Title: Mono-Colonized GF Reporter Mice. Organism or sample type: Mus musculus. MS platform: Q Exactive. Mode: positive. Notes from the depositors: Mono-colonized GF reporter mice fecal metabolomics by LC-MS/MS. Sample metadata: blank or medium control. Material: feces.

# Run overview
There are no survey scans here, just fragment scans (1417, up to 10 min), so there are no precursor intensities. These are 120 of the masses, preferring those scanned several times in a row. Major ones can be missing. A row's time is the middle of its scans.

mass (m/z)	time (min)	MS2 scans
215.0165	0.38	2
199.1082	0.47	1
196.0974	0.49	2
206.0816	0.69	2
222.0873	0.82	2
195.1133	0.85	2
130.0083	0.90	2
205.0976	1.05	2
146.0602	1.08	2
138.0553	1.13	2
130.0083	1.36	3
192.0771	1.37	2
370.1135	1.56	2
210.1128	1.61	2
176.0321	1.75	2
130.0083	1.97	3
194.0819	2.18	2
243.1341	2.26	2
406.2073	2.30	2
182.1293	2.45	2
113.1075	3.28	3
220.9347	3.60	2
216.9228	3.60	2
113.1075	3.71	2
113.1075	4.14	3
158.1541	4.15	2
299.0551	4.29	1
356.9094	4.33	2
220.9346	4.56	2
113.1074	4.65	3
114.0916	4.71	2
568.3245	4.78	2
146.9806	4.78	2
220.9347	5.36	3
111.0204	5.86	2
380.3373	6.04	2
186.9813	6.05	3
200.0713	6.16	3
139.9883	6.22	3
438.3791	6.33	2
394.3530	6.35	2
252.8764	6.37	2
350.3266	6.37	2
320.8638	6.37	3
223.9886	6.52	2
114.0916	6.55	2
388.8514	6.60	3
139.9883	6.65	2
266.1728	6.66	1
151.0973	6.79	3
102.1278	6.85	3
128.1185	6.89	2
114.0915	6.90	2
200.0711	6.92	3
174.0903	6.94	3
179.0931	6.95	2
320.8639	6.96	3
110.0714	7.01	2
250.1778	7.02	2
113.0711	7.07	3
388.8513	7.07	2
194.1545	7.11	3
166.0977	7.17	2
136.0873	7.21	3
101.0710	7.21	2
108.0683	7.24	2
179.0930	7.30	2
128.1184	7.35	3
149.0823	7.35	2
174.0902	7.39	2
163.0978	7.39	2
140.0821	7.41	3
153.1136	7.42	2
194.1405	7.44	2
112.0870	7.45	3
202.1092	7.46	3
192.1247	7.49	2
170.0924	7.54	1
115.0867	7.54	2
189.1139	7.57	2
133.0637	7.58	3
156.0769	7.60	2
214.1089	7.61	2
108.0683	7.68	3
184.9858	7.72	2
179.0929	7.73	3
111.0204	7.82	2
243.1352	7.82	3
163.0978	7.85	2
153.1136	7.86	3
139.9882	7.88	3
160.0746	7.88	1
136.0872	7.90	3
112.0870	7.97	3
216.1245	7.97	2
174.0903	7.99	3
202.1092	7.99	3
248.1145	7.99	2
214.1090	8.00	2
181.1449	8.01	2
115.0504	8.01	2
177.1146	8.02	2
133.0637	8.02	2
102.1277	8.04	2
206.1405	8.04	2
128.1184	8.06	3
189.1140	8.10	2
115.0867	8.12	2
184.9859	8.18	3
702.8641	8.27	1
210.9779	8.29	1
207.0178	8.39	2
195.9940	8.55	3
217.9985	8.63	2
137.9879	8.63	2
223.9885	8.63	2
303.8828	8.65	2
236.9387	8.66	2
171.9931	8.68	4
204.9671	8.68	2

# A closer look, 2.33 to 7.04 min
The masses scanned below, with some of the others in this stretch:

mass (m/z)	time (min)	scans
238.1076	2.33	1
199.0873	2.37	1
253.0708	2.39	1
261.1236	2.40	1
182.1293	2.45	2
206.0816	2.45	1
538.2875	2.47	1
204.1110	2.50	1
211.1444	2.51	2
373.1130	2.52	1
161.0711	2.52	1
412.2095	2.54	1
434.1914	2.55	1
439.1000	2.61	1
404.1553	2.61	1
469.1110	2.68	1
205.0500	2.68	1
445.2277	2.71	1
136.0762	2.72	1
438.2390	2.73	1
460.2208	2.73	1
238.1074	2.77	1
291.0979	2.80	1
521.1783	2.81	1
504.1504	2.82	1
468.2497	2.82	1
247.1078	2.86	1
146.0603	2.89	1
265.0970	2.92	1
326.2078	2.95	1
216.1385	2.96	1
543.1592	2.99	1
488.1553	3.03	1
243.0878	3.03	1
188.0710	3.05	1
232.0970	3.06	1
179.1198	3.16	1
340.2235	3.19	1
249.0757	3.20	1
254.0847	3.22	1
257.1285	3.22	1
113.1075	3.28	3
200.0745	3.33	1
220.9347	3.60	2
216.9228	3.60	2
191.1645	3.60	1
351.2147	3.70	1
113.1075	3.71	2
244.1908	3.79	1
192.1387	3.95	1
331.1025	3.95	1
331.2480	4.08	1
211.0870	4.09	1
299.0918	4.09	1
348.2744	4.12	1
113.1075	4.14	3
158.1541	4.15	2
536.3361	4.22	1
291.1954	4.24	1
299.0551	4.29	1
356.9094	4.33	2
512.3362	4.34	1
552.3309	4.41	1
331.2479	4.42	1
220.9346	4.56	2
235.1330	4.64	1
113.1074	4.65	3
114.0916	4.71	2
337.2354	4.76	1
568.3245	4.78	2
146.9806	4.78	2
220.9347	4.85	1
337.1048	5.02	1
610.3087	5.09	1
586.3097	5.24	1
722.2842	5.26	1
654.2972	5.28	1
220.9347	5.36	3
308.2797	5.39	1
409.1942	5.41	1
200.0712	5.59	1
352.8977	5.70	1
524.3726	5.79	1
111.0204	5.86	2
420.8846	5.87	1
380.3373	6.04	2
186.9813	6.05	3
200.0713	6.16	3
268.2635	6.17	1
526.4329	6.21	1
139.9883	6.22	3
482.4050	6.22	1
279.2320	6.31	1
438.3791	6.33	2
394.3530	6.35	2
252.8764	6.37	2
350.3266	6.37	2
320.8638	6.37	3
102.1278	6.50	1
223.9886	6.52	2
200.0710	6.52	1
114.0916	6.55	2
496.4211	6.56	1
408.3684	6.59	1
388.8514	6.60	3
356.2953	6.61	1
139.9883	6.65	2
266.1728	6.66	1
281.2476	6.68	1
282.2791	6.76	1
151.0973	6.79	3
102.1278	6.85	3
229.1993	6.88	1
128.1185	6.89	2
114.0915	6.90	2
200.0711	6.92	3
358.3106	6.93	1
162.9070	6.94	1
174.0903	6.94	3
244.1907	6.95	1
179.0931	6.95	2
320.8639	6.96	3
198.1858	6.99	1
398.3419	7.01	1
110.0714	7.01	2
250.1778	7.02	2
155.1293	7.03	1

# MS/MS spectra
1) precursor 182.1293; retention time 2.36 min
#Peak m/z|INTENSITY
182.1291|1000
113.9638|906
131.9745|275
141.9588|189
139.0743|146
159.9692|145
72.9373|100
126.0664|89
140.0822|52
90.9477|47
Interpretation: Tentative composition C9H16N3O+. This spectrum alone may not be enough to confirm it. Some main peaks are unassigned, so the spectrum may be mixed.

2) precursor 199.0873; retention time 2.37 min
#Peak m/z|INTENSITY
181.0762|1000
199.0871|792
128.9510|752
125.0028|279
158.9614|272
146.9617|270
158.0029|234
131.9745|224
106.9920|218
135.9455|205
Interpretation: Ion C12H11N2O+, likely [M+H]+ of C12H10N2O; structure open. Some main peaks are unassigned, so the spectrum may be mixed.

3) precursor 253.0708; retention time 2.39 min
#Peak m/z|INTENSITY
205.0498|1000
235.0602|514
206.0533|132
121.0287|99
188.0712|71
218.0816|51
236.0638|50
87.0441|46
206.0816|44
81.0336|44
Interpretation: Ion C12H13O6+, likely [M+H]+ of C12H12O6; structure open.
Assigned peaks: m/z 81.0336 C5H5O+ | m/z 87.0441 C4H7O2+ | m/z 121.0287 C7H5O2+ | m/z 205.0498 C11H9O4+ (loss of CH4O2) | m/z 235.0602 C12H11O5+ (loss of H2O)

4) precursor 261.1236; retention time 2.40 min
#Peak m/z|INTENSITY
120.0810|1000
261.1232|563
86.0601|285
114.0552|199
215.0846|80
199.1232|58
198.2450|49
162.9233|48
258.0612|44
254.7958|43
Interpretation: [M+H]+ of C14H16N2O3, probably cyclo(Phe-4-Hyp), O=C1C(Cc2ccccc2)N=C(O)C2CC(O)CN12. Likely class: Carboxylic acids and derivatives.
Structure candidates for C14H16N2O3 [M+H]+, most likely first: cyclo(Phe-4-Hyp), O=C1C(Cc2ccccc2)N=C(O)C2CC(O)CN12 70% | cyclo(-L-Phe-D-6-Hyp), O=C1C(Cc2ccccc2)N=C(O)C2(O)CCCN12 10% | none of these 20%
Assigned peaks: m/z 86.0601 C4H8NO+ | m/z 114.0552 C5H8NO2+ | m/z 120.0810 C8H10N+ phenylalanine immonium | m/z 199.1232 C13H15N2+ (loss of CH2O3) | m/z 261.1232 C14H17N2O3+ precursor

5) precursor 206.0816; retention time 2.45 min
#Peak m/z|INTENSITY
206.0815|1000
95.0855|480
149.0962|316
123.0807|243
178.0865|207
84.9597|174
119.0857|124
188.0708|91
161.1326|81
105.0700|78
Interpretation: Tentative composition C11H12NO3+.

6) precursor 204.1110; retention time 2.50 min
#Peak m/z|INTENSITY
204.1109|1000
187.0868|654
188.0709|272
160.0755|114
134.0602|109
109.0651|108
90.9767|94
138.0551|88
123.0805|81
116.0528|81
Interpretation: Fragments with one fitting formula: 123.0805 C8H11O+, 109.0651 C7H9O+.

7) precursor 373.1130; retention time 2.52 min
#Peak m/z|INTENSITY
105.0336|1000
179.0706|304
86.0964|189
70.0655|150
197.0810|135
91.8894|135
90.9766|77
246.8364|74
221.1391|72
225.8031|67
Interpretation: Mass differences fit C6H8O6 to 197.0810. Fragments with one fitting formula: 86.0964 C5H12N+, 70.0655 C4H8N+. Possible markers: 86.0964 (leucine or isoleucine immonium).

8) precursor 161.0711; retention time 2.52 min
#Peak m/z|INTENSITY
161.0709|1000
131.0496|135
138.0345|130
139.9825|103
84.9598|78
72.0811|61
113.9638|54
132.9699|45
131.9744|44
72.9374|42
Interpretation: Tentative composition C9H9N2O+.

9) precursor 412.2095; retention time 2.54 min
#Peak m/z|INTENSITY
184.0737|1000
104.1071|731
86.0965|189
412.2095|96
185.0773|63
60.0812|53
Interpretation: Tentatively the lipid LPC 9:1;O (C17H34NO8P, [M+H]+).
Assigned peaks: m/z 60.0812 C3H10N+ | m/z 86.0965 C5H12N+ | m/z 104.1071 C5H14NO+ | m/z 184.0737 C5H15NO4P+ | m/z 412.2095 C17H35NO8P+ precursor

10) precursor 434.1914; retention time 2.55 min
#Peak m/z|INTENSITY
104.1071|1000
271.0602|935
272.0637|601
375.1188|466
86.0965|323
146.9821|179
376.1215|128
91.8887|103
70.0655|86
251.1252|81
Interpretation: Elutes with scan 9, and together they fit one molecule, C17H34NO8P, as [M+H]+ there and [M+Na]+ here. That would make the ion C17H34NNaO8P+.
Structure candidates for C17H34NO8P [M+Na]+, most likely first: CCCCCC(=O)OC(COC(=O)CC)COP(=O)([O-])OCC[N+](C)(C)C 8% | CCCCCCC(=O)OCC(COP(=O)([O-])OCC[N+](C)(C)C)OC(C)=O (in silico) 3% | none of these 89%
Assigned peaks: m/z 70.0655 C4H8N+ | m/z 86.0965 C5H12N+ | m/z 104.1071 C5H14NO+ | m/z 146.9821 C2H5NaO4P+ | m/z 251.1252 C12H20NaO4+ | m/z 375.1188 C14H25NaO8P+ (loss of C3H9N)

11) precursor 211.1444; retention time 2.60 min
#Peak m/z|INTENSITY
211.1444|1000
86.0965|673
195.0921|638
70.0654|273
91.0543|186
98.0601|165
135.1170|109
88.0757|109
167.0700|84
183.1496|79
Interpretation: Ion formula C11H19N2O2+; adduct and structure open. Likely class: Carboxylic acids and derivatives.
Assigned peaks: m/z 70.0654 C4H8N+ | m/z 86.0965 C5H12N+ | m/z 88.0757 C4H10NO+ | m/z 91.0543 C7H7+ | m/z 98.0601 C5H8NO+ | m/z 135.1170 C10H15+ (loss of CH4N2O2) | m/z 183.1496 C10H19N2O+ (loss of CO) | m/z 211.1444 C11H19N2O2+ precursor

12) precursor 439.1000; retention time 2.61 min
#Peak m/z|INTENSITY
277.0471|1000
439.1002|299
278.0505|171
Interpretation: Ion C21H20NaO9+, likely [M+Na]+ of C21H20O9; structure open.
Structure candidates for C21H20O9 [M+Na]+, most likely first: Cc1cc(O)c2c(c1)C(=O)c1cccc(OC3OC(CO)C(O)C(O)C3O)c1C2=O 17% | Chrysophanein, Cc1cc(OC2OC(CO)C(O)C(O)C2O)c2c(c1)C(=O)c1cccc(O)c1C2=O 9% | Toringin, O=c1cc(-c2ccccc2)oc2cc(O)cc(OC3OC(CO)C(O)C(O)C3O)c12 4% | none of these 70%
Assigned peaks: m/z 277.0471 C15H10NaO4+ | m/z 439.1002 C21H20NaO9+ precursor

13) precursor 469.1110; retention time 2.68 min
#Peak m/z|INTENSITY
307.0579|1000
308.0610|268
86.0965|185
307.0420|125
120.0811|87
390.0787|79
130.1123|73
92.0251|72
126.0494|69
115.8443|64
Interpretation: Mass differences fit C6H10O5 to 307.0579. Fragments with one fitting formula: 120.0811 C8H10N+, 86.0965 C5H12N+. Possible markers: 86.0965 (leucine or isoleucine immonium).

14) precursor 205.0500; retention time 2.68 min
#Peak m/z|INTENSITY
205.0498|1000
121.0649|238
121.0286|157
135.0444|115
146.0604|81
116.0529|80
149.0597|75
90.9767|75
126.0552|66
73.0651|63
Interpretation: Ion formula C11H9O4+; adduct and structure open.

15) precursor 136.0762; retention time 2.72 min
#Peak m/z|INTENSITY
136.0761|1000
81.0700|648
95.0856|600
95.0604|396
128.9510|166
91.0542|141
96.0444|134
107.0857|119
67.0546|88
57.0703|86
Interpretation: Ion formula C8H10NO+; adduct and structure open.

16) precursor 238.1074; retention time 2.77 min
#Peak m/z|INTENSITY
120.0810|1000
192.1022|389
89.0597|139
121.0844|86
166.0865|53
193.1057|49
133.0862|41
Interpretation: [M+H]+ of C12H15NO4; best candidate, uncertain: N-lactoyl-phenylalanine, CC(O)C(=O)NC(Cc1ccccc1)C(=O)O. Likely class: Carboxylic acids and derivatives.
Structure candidates for C12H15NO4 [M+H]+, most likely first: N-lactoyl-phenylalanine, CC(O)C(=O)NC(Cc1ccccc1)C(=O)O 59% | 3-hydroxypropionyl phenylalanine, O=C(CCO)NC(Cc1ccccc1)C(=O)O 7% | none of these 34%
Assigned peaks: m/z 89.0597 C4H9O2+ | m/z 120.0810 C8H10N+ | m/z 133.0862 C6H13O3+ | m/z 166.0865 C9H12NO2+ (loss of C3H4O2) | m/z 192.1022 C11H14NO2+ (loss of CH2O2)

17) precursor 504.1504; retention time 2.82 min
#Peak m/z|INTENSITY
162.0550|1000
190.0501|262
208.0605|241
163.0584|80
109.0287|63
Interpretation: Tentative composition C24H26NO11+.
Assigned peaks: m/z 109.0287 C6H5O2+ | m/z 162.0550 C9H8NO2+ | m/z 190.0501 C10H8NO3+ | m/z 208.0605 C10H10NO4+

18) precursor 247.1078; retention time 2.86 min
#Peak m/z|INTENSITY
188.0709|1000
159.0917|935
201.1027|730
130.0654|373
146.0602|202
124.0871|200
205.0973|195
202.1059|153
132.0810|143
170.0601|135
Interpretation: Level 2: N-Acetyltryptophan | C13H14N2O3 | [M+H]+ | CC(O)=NC(Cc1c[nH]c2ccccc12)C(=O)O. (Organic acids and derivatives / Carboxylic acids and derivatives).
Assigned peaks: m/z 130.0654 C9H8N+ indolylmethyl (quinolinium) | m/z 132.0810 C9H10N+ from *Cc1c[nH]c2ccccc12 | m/z 146.0602 C9H8NO+ | m/z 159.0917 C10H11N2+ tryptophan immonium | m/z 170.0601 C11H8NO+ (loss of C2H7NO2) | m/z 188.0709 C11H10NO2+ from *C(Cc1c[nH]c2ccccc12)C(=O)O | m/z 201.1027 C12H13N2O+ (loss of CH2O2) | m/z 205.0973 C11H13N2O2+ (loss of C2H2O)

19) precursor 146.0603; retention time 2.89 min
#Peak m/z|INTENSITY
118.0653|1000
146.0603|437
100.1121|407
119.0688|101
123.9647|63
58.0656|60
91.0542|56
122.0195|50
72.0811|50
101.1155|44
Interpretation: Ion formula C9H8NO+; adduct and structure open. Likely class: Indoles and derivatives.
Assigned peaks: m/z 91.0542 C7H7+ (loss of C2HNO) | m/z 118.0653 C8H8N+ (loss of CO) | m/z 146.0603 C9H8NO+ precursor

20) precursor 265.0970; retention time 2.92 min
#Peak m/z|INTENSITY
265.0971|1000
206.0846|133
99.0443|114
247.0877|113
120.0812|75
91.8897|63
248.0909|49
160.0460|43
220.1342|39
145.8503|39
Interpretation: Ion C16H13N2O2+, likely [M+H]+ of C16H12N2O2; structure open.

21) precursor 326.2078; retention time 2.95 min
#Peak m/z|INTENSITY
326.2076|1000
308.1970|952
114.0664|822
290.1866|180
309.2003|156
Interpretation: Ion C16H28N3O4+, likely [M+H]+ of C16H27N3O4; structure open.
Assigned peaks: m/z 114.0664 C4H8N3O+ | m/z 290.1866 C16H24N3O2+ (loss of 2 H2O) | m/z 308.1970 C16H26N3O3+ (loss of H2O) | m/z 326.2076 C16H28N3O4+ precursor

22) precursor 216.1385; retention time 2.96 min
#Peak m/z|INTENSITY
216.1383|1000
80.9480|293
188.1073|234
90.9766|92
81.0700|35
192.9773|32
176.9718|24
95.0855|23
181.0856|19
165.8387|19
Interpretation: Tentative composition C14H18NO+. This ion alone may not settle the call.

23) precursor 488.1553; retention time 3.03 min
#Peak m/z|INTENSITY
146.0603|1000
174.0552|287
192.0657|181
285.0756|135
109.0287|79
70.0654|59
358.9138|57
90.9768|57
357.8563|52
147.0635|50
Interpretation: Tentative composition C24H26NO10+.
Assigned peaks: m/z 70.0654 C4H8N+ | m/z 109.0287 C6H5O2+ | m/z 146.0603 C9H8NO+ | m/z 174.0552 C10H8NO2+ | m/z 192.0657 C10H10NO3+ | m/z 285.0756 C16H13O5+

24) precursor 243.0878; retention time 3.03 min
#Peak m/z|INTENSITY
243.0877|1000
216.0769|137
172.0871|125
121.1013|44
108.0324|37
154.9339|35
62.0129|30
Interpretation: [M+H]+ of C12H10N4O2; best candidate, uncertain: lumichrome, Cc1cc2nc3[nH]c(=O)[nH]c(=O)c3nc2cc1C. Likely class: Pteridines and derivatives.
Structure candidates for C12H10N4O2 [M+H]+, most likely first: lumichrome, Cc1cc2nc3[nH]c(=O)[nH]c(=O)c3nc2cc1C 56% | 9,10-dimethylbenzo[g]pteridine-2,4-dione, Cc1cccc2nc3c(=O)[nH]c(=O)nc-3n(C)c12 8% | Cc1cc(C)c2nc3c(=O)[nH][nH]c(=O)c3nc2c1 7% | 6,9-dimethyl-1H-benzo[g]pteridine-2,4-dione, Cc1ccc(C)c2nc3c(=O)[nH]c(=O)[nH]c3nc12 5% | none of these 24%
Assigned peaks: m/z 108.0324 C5H4N2O+• | m/z 172.0871 C10H10N3+ (loss of C2HNO2) | m/z 216.0769 C11H10N3O2+ (loss of HCN) | m/z 243.0877 C12H11N4O2+ precursor

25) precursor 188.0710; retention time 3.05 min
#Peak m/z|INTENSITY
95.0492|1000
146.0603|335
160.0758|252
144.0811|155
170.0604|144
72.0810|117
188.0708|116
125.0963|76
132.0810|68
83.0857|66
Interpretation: Ion formula C11H10NO2+; adduct and structure open.
Assigned peaks: m/z 95.0492 C6H7O+ (loss of C5H3NO) | m/z 132.0810 C9H10N+ (loss of C2O2) | m/z 144.0811 C10H10N+ (loss of CO2) | m/z 146.0603 C9H8NO+ (loss of C2H2O) | m/z 160.0758 C10H10NO+ (loss of CO) | m/z 170.0604 C11H8NO+ (loss of H2O) | m/z 188.0708 C11H10NO2+ precursor

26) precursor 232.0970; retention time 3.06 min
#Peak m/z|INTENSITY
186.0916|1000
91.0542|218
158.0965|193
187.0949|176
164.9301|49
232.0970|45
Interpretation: Ion C13H14NO3+, likely [M+H]+ of C13H13NO3; structure open.
Assigned peaks: m/z 91.0542 C7H7+ | m/z 158.0965 C11H12N+ (loss of C2H2O3) | m/z 186.0916 C12H12NO+ (loss of CH2O2) | m/z 232.0970 C13H14NO3+ precursor

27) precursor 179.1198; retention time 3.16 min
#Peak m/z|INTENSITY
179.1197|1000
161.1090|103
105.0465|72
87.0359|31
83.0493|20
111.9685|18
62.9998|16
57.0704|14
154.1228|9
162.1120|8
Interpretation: Ion C8H20O2P+, likely [M+H]+ of C8H19O2P; structure open.
Structure candidates for C8H19O2P [M+H]+, most likely first: Dibutylphosphinic acid, CCCCP(=O)(O)CCCC 15% | 2-[butyl(2-hydroxyethyl)phosphanyl]ethanol, CCCCP(CCO)CCO 4% | none of these 81%

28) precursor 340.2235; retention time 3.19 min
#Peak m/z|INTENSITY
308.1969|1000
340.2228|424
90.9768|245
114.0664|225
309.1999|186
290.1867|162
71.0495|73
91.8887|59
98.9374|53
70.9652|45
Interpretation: Tentative composition C17H30N3O4+.
Assigned peaks: m/z 71.0495 C4H7O+ | m/z 114.0664 C4H8N3O+ | m/z 290.1867 C16H24N3O2+ | m/z 308.1969 C16H26N3O3+ (loss of CH4O) | m/z 340.2228 C17H30N3O4+ precursor

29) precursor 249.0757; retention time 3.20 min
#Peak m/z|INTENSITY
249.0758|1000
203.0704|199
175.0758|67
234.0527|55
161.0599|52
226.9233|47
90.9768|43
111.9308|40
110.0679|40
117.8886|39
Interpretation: Tentative composition C13H13O5+.

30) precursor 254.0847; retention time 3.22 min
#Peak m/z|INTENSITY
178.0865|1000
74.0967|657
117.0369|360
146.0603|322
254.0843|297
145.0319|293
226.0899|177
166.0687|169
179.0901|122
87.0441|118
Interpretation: Tentative composition C12H16NO3S+.
Assigned peaks: m/z 74.0967 C4H12N+ | m/z 87.0441 C4H7O2+ | m/z 117.0369 C5H9OS+ | m/z 145.0319 C6H9O2S+ | m/z 146.0603 C9H8NO+ | m/z 166.0687 C9H12NS+ (loss of C3H4O3) | m/z 178.0865 C10H12NO2+ (loss of C2H4OS) | m/z 226.0899 C11H16NO2S+ (loss of CO) | m/z 254.0843 C12H16NO3S+ precursor

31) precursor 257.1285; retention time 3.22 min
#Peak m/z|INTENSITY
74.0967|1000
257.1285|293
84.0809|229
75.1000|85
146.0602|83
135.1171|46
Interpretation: Tentative composition C15H17N2O2+. This ion alone may not settle the call.

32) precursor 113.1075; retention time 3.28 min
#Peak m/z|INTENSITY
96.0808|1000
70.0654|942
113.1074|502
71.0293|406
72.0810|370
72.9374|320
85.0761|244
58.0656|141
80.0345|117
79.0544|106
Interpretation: Ion formula C6H13N2+; adduct and structure open.
Assigned peaks: m/z 58.0656 C3H8N+ (loss of C3H5N) | m/z 70.0654 C4H8N+ (loss of C2H5N) | m/z 72.0810 C4H10N+ (loss of C2H3N) | m/z 85.0761 C4H9N2+ (loss of C2H4) | m/z 96.0808 C6H10N+ (loss of NH3) | m/z 113.1074 C6H13N2+ precursor

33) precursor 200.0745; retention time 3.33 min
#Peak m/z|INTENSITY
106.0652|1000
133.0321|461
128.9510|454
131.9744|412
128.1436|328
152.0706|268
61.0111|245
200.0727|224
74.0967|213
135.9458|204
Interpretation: Mass differences fit CH4S to 152.0706. Fragments with one fitting formula: 152.0706 C8H10NO2+, 106.0652 C7H8N+, 74.0967 C4H12N+.

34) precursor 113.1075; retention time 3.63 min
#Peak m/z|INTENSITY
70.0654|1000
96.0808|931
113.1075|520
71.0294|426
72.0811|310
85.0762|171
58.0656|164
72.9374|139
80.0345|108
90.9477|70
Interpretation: Ion formula C6H13N2+; adduct and structure open.
Assigned peaks: m/z 58.0656 C3H8N+ (loss of C3H5N) | m/z 70.0654 C4H8N+ (loss of C2H5N) | m/z 72.0811 C4H10N+ (loss of C2H3N) | m/z 85.0762 C4H9N2+ (loss of C2H4) | m/z 96.0808 C6H10N+ (loss of NH3) | m/z 113.1075 C6H13N2+ precursor

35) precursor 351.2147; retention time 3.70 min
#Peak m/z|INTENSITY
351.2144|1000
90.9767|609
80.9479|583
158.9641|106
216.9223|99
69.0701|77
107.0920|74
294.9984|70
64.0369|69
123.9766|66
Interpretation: Tentative composition C18H32NaO5+. This ion alone may not settle the call. Some main peaks are unassigned, so the spectrum may be mixed.

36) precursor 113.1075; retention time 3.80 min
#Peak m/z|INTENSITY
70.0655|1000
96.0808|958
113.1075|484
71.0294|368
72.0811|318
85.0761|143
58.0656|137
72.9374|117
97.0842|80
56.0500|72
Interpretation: Ion formula C6H13N2+; adduct and structure open.
Assigned peaks: m/z 56.0500 C3H6N+ (loss of C3H7N) | m/z 58.0656 C3H8N+ (loss of C3H5N) | m/z 70.0655 C4H8N+ (loss of C2H5N) | m/z 72.0811 C4H10N+ (loss of C2H3N) | m/z 85.0761 C4H9N2+ (loss of C2H4) | m/z 96.0808 C6H10N+ (loss of NH3) | m/z 113.1075 C6H13N2+ precursor

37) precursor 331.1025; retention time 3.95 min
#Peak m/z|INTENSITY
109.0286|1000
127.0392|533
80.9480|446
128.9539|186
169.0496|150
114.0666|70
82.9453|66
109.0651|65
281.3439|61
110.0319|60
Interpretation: Ion formula C14H19O9+; adduct and structure open.
Assigned peaks: m/z 109.0286 C6H5O2+ | m/z 109.0651 C7H9O+ | m/z 127.0392 C6H7O3+ | m/z 169.0496 C8H9O4+

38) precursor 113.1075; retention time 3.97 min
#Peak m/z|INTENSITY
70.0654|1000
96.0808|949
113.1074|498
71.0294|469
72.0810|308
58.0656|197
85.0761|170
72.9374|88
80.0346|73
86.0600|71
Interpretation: Ion formula C6H13N2+; adduct and structure open.
Assigned peaks: m/z 58.0656 C3H8N+ (loss of C3H5N) | m/z 70.0654 C4H8N+ (loss of C2H5N) | m/z 72.0810 C4H10N+ (loss of C2H3N) | m/z 85.0761 C4H9N2+ (loss of C2H4) | m/z 96.0808 C6H10N+ (loss of NH3) | m/z 113.1074 C6H13N2+ precursor

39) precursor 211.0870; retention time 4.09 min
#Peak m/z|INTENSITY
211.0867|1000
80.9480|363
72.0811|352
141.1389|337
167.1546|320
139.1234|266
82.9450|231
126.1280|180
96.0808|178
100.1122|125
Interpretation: Fragments with one fitting formula: 72.0811 C4H10N+.

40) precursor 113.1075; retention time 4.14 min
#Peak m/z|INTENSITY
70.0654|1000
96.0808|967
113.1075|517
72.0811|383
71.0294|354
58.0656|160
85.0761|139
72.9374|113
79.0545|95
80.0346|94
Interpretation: Ion formula C6H13N2+; adduct and structure open.
Assigned peaks: m/z 58.0656 C3H8N+ (loss of C3H5N) | m/z 70.0654 C4H8N+ (loss of C2H5N) | m/z 72.0811 C4H10N+ (loss of C2H3N) | m/z 85.0761 C4H9N2+ (loss of C2H4) | m/z 96.0808 C6H10N+ (loss of NH3) | m/z 113.1075 C6H13N2+ precursor

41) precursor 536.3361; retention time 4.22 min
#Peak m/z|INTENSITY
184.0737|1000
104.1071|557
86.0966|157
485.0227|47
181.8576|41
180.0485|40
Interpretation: Tentatively the lipid LPC 18:2;O (C26H50NO8P, [M+H]+).
Assigned peaks: m/z 86.0966 C5H12N+ | m/z 104.1071 C5H14NO+ | m/z 184.0737 C5H15NO4P+

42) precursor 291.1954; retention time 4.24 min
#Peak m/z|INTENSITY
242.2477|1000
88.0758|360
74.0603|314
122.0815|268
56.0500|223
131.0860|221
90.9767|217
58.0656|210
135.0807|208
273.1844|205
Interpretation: Tentative composition C18H27O3+.

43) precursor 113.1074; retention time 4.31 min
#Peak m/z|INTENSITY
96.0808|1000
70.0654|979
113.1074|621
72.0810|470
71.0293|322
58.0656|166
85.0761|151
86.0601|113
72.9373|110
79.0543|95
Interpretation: Ion formula C6H13N2+; adduct and structure open.
Assigned peaks: m/z 58.0656 C3H8N+ (loss of C3H5N) | m/z 70.0654 C4H8N+ (loss of C2H5N) | m/z 72.0810 C4H10N+ (loss of C2H3N) | m/z 85.0761 C4H9N2+ (loss of C2H4) | m/z 96.0808 C6H10N+ (loss of NH3) | m/z 113.1074 C6H13N2+ precursor

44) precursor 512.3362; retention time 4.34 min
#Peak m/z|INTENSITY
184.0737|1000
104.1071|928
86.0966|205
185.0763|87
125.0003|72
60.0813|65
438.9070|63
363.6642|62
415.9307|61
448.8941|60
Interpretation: Tentatively the lipid LPC 16:0;O (C24H50NO8P, [M+H]+).
Assigned peaks: m/z 60.0813 C3H10N+ | m/z 86.0966 C5H12N+ | m/z 104.1071 C5H14NO+ | m/z 125.0003 C2H6O4P+ | m/z 184.0737 C5H15NO4P+

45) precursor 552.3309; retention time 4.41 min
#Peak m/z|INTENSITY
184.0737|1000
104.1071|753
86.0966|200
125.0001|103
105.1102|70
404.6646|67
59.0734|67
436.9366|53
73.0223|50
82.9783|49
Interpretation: Tentatively the lipid LPC 18:2;O2 (C26H50NO9P, [M+H]+).
Assigned peaks: m/z 86.0966 C5H12N+ | m/z 104.1071 C5H14NO+ | m/z 125.0001 C2H6O4P+ | m/z 184.0737 C5H15NO4P+

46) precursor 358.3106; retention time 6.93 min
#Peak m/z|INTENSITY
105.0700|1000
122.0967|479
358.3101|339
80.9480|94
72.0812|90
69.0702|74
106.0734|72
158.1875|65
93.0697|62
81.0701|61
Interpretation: Ion C24H40NO+, likely [M+H]+ of C24H39NO; structure open.
Assigned peaks: m/z 69.0702 C5H9+ | m/z 72.0812 C4H10N+ | m/z 81.0701 C6H9+ | m/z 93.0697 C7H9+ | m/z 105.0700 C8H9+ | m/z 122.0967 C8H12N+ | m/z 358.3101 C24H40NO+ precursor

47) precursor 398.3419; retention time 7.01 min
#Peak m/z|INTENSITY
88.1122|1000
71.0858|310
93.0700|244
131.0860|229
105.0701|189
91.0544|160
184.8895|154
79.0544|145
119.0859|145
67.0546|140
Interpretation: [M+H]+ of C27H43NO. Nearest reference: *NCCCCC with * = one 22:6 acyl chain; the fit is partial.
Assigned peaks: m/z 67.0546 C5H7+ | m/z 71.0858 C5H11+ | m/z 79.0544 C6H7+ | m/z 88.1122 C5H14N+ | m/z 91.0544 C7H7+ | m/z 93.0700 C7H9+ | m/z 105.0701 C8H9+ | m/z 119.0859 C9H11+ | m/z 131.0860 C10H11+

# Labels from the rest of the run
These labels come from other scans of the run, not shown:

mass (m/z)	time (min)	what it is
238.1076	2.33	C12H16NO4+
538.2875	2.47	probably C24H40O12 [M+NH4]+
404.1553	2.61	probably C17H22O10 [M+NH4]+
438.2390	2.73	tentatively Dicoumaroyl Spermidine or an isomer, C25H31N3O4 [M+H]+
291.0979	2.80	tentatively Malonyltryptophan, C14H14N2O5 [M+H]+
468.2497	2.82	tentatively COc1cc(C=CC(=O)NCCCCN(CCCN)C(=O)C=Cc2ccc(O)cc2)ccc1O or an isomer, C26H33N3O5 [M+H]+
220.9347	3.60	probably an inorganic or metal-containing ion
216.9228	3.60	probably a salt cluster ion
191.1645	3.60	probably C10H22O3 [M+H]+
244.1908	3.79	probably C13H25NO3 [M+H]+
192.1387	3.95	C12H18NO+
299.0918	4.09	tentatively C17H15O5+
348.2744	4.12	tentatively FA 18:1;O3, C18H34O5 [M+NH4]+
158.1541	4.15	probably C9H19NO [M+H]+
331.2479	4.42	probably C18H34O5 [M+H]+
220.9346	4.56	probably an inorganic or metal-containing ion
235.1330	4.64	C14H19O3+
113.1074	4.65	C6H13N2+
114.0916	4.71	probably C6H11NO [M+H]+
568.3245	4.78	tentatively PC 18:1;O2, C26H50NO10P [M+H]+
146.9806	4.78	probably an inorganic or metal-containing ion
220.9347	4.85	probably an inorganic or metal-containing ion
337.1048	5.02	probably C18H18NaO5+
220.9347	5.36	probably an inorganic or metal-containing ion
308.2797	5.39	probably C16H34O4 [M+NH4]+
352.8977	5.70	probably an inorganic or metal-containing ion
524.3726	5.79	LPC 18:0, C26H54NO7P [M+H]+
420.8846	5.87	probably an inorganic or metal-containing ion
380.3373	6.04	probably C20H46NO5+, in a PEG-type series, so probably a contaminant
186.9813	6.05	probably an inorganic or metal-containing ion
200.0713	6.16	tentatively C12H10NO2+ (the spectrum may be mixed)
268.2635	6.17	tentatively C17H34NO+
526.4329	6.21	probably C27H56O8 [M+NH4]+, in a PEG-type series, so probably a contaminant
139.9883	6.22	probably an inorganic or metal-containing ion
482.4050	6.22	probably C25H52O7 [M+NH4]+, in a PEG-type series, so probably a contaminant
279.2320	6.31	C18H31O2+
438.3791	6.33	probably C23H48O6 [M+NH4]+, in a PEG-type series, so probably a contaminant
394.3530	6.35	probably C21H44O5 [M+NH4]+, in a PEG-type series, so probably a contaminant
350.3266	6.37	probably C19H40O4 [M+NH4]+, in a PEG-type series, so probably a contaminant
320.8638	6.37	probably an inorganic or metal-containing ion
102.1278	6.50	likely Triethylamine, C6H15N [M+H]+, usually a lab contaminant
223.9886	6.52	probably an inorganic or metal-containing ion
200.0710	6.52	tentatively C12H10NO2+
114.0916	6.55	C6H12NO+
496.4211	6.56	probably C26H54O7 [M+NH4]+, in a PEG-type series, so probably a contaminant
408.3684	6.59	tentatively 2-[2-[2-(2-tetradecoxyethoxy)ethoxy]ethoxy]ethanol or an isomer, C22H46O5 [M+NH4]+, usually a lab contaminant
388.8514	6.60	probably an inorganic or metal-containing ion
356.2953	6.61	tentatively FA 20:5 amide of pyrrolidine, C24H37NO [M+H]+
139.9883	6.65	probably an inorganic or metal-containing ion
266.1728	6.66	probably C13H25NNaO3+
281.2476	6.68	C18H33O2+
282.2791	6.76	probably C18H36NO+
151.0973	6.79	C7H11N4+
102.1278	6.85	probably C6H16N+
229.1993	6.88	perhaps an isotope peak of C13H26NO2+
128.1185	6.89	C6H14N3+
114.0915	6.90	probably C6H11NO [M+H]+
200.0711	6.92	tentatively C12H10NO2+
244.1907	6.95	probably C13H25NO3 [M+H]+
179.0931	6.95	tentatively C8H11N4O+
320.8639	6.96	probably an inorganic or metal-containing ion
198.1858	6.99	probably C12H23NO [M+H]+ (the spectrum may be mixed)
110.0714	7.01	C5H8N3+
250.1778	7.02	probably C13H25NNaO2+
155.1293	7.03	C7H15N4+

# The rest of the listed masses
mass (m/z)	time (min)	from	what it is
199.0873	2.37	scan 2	probably C12H10N2O [M+H]+ (the spectrum may be mixed)
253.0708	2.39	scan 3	probably C12H12O6 [M+H]+
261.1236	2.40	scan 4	likely cyclo(Phe-4-Hyp), C14H16N2O3 [M+H]+
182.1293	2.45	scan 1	tentatively C9H16N3O+ (the spectrum may be mixed)
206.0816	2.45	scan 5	tentatively C11H12NO3+
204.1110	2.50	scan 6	unknown
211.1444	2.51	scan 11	C11H19N2O2+
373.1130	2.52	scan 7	unknown
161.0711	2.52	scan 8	tentatively C9H9N2O+
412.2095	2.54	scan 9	tentatively LPC 9:1;O, C17H34NO8P [M+H]+
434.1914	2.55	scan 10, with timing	probably [M+Na]+ of the molecule that gives 412.2095 (tentatively LPC 9:1;O)
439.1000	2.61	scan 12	probably C21H20O9 [M+Na]+
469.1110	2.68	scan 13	unknown
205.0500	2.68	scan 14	probably C11H9O4+
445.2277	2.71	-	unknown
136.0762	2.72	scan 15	probably C8H10NO+
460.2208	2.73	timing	probably [M+Na]+ of the molecule that gives 438.2390 (tentatively Dicoumaroyl Spermidine or an isomer)
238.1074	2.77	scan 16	tentatively N-lactoyl-phenylalanine, C12H15NO4 [M+H]+
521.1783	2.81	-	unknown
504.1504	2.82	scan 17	tentatively C24H26NO11+
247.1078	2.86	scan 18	putatively N-Acetyltryptophan, C13H14N2O3 [M+H]+
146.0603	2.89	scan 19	C9H8NO+
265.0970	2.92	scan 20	probably C16H12N2O2 [M+H]+
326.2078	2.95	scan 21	probably C16H27N3O4 [M+H]+
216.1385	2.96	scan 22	tentatively C14H18NO+
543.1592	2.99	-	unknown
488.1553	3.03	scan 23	tentatively C24H26NO10+
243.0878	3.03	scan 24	tentatively lumichrome, C12H10N4O2 [M+H]+
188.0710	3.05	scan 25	C11H10NO2+
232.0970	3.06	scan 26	probably C13H13NO3 [M+H]+
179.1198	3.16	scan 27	probably C8H19O2P [M+H]+
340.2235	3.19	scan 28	tentatively C17H30N3O4+
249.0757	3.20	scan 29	tentatively C13H13O5+
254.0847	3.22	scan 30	tentatively C12H16NO3S+
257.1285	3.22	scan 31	tentatively C15H17N2O2+
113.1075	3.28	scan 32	C6H13N2+
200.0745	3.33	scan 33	unknown
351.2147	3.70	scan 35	tentatively C18H32NaO5+ (the spectrum may be mixed)
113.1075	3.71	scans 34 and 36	C6H13N2+
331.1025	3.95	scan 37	C14H19O9+
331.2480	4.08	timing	probably [M+H]+ of the molecule that gives 348.2744 (tentatively FA 18:1;O3)
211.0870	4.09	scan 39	unknown
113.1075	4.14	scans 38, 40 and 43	C6H13N2+
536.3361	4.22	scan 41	tentatively LPC 18:2;O, C26H50NO8P [M+H]+
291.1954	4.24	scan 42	tentatively C18H27O3+
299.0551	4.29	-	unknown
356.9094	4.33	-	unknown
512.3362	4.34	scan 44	tentatively LPC 16:0;O, C24H50NO8P [M+H]+
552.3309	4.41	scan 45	tentatively LPC 18:2;O2, C26H50NO9P [M+H]+
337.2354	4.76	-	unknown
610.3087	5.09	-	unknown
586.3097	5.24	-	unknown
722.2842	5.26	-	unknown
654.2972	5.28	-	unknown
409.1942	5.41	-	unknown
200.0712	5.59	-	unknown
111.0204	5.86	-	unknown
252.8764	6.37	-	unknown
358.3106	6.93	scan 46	probably C24H39NO [M+H]+
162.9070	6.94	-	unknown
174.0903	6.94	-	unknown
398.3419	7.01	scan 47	probably C27H43NO [M+H]+

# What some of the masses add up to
- At 2.54 min, 2 masses probably come from one molecule, tentatively LPC 9:1;O (C17H34NO8P): 412.2095 [M+H]+ and 434.1914 [M+Na]+.
- At 2.73 min, 2 masses probably come from one molecule, tentatively Dicoumaroyl Spermidine or an isomer (C25H31N3O4): 438.2390 [M+H]+ and 460.2208 [M+Na]+.
- At 4.12 min, 2 masses probably come from one molecule, tentatively FA 18:1;O3 (C18H34O5): 348.2744 [M+NH4]+ and 331.2480 [M+H]+.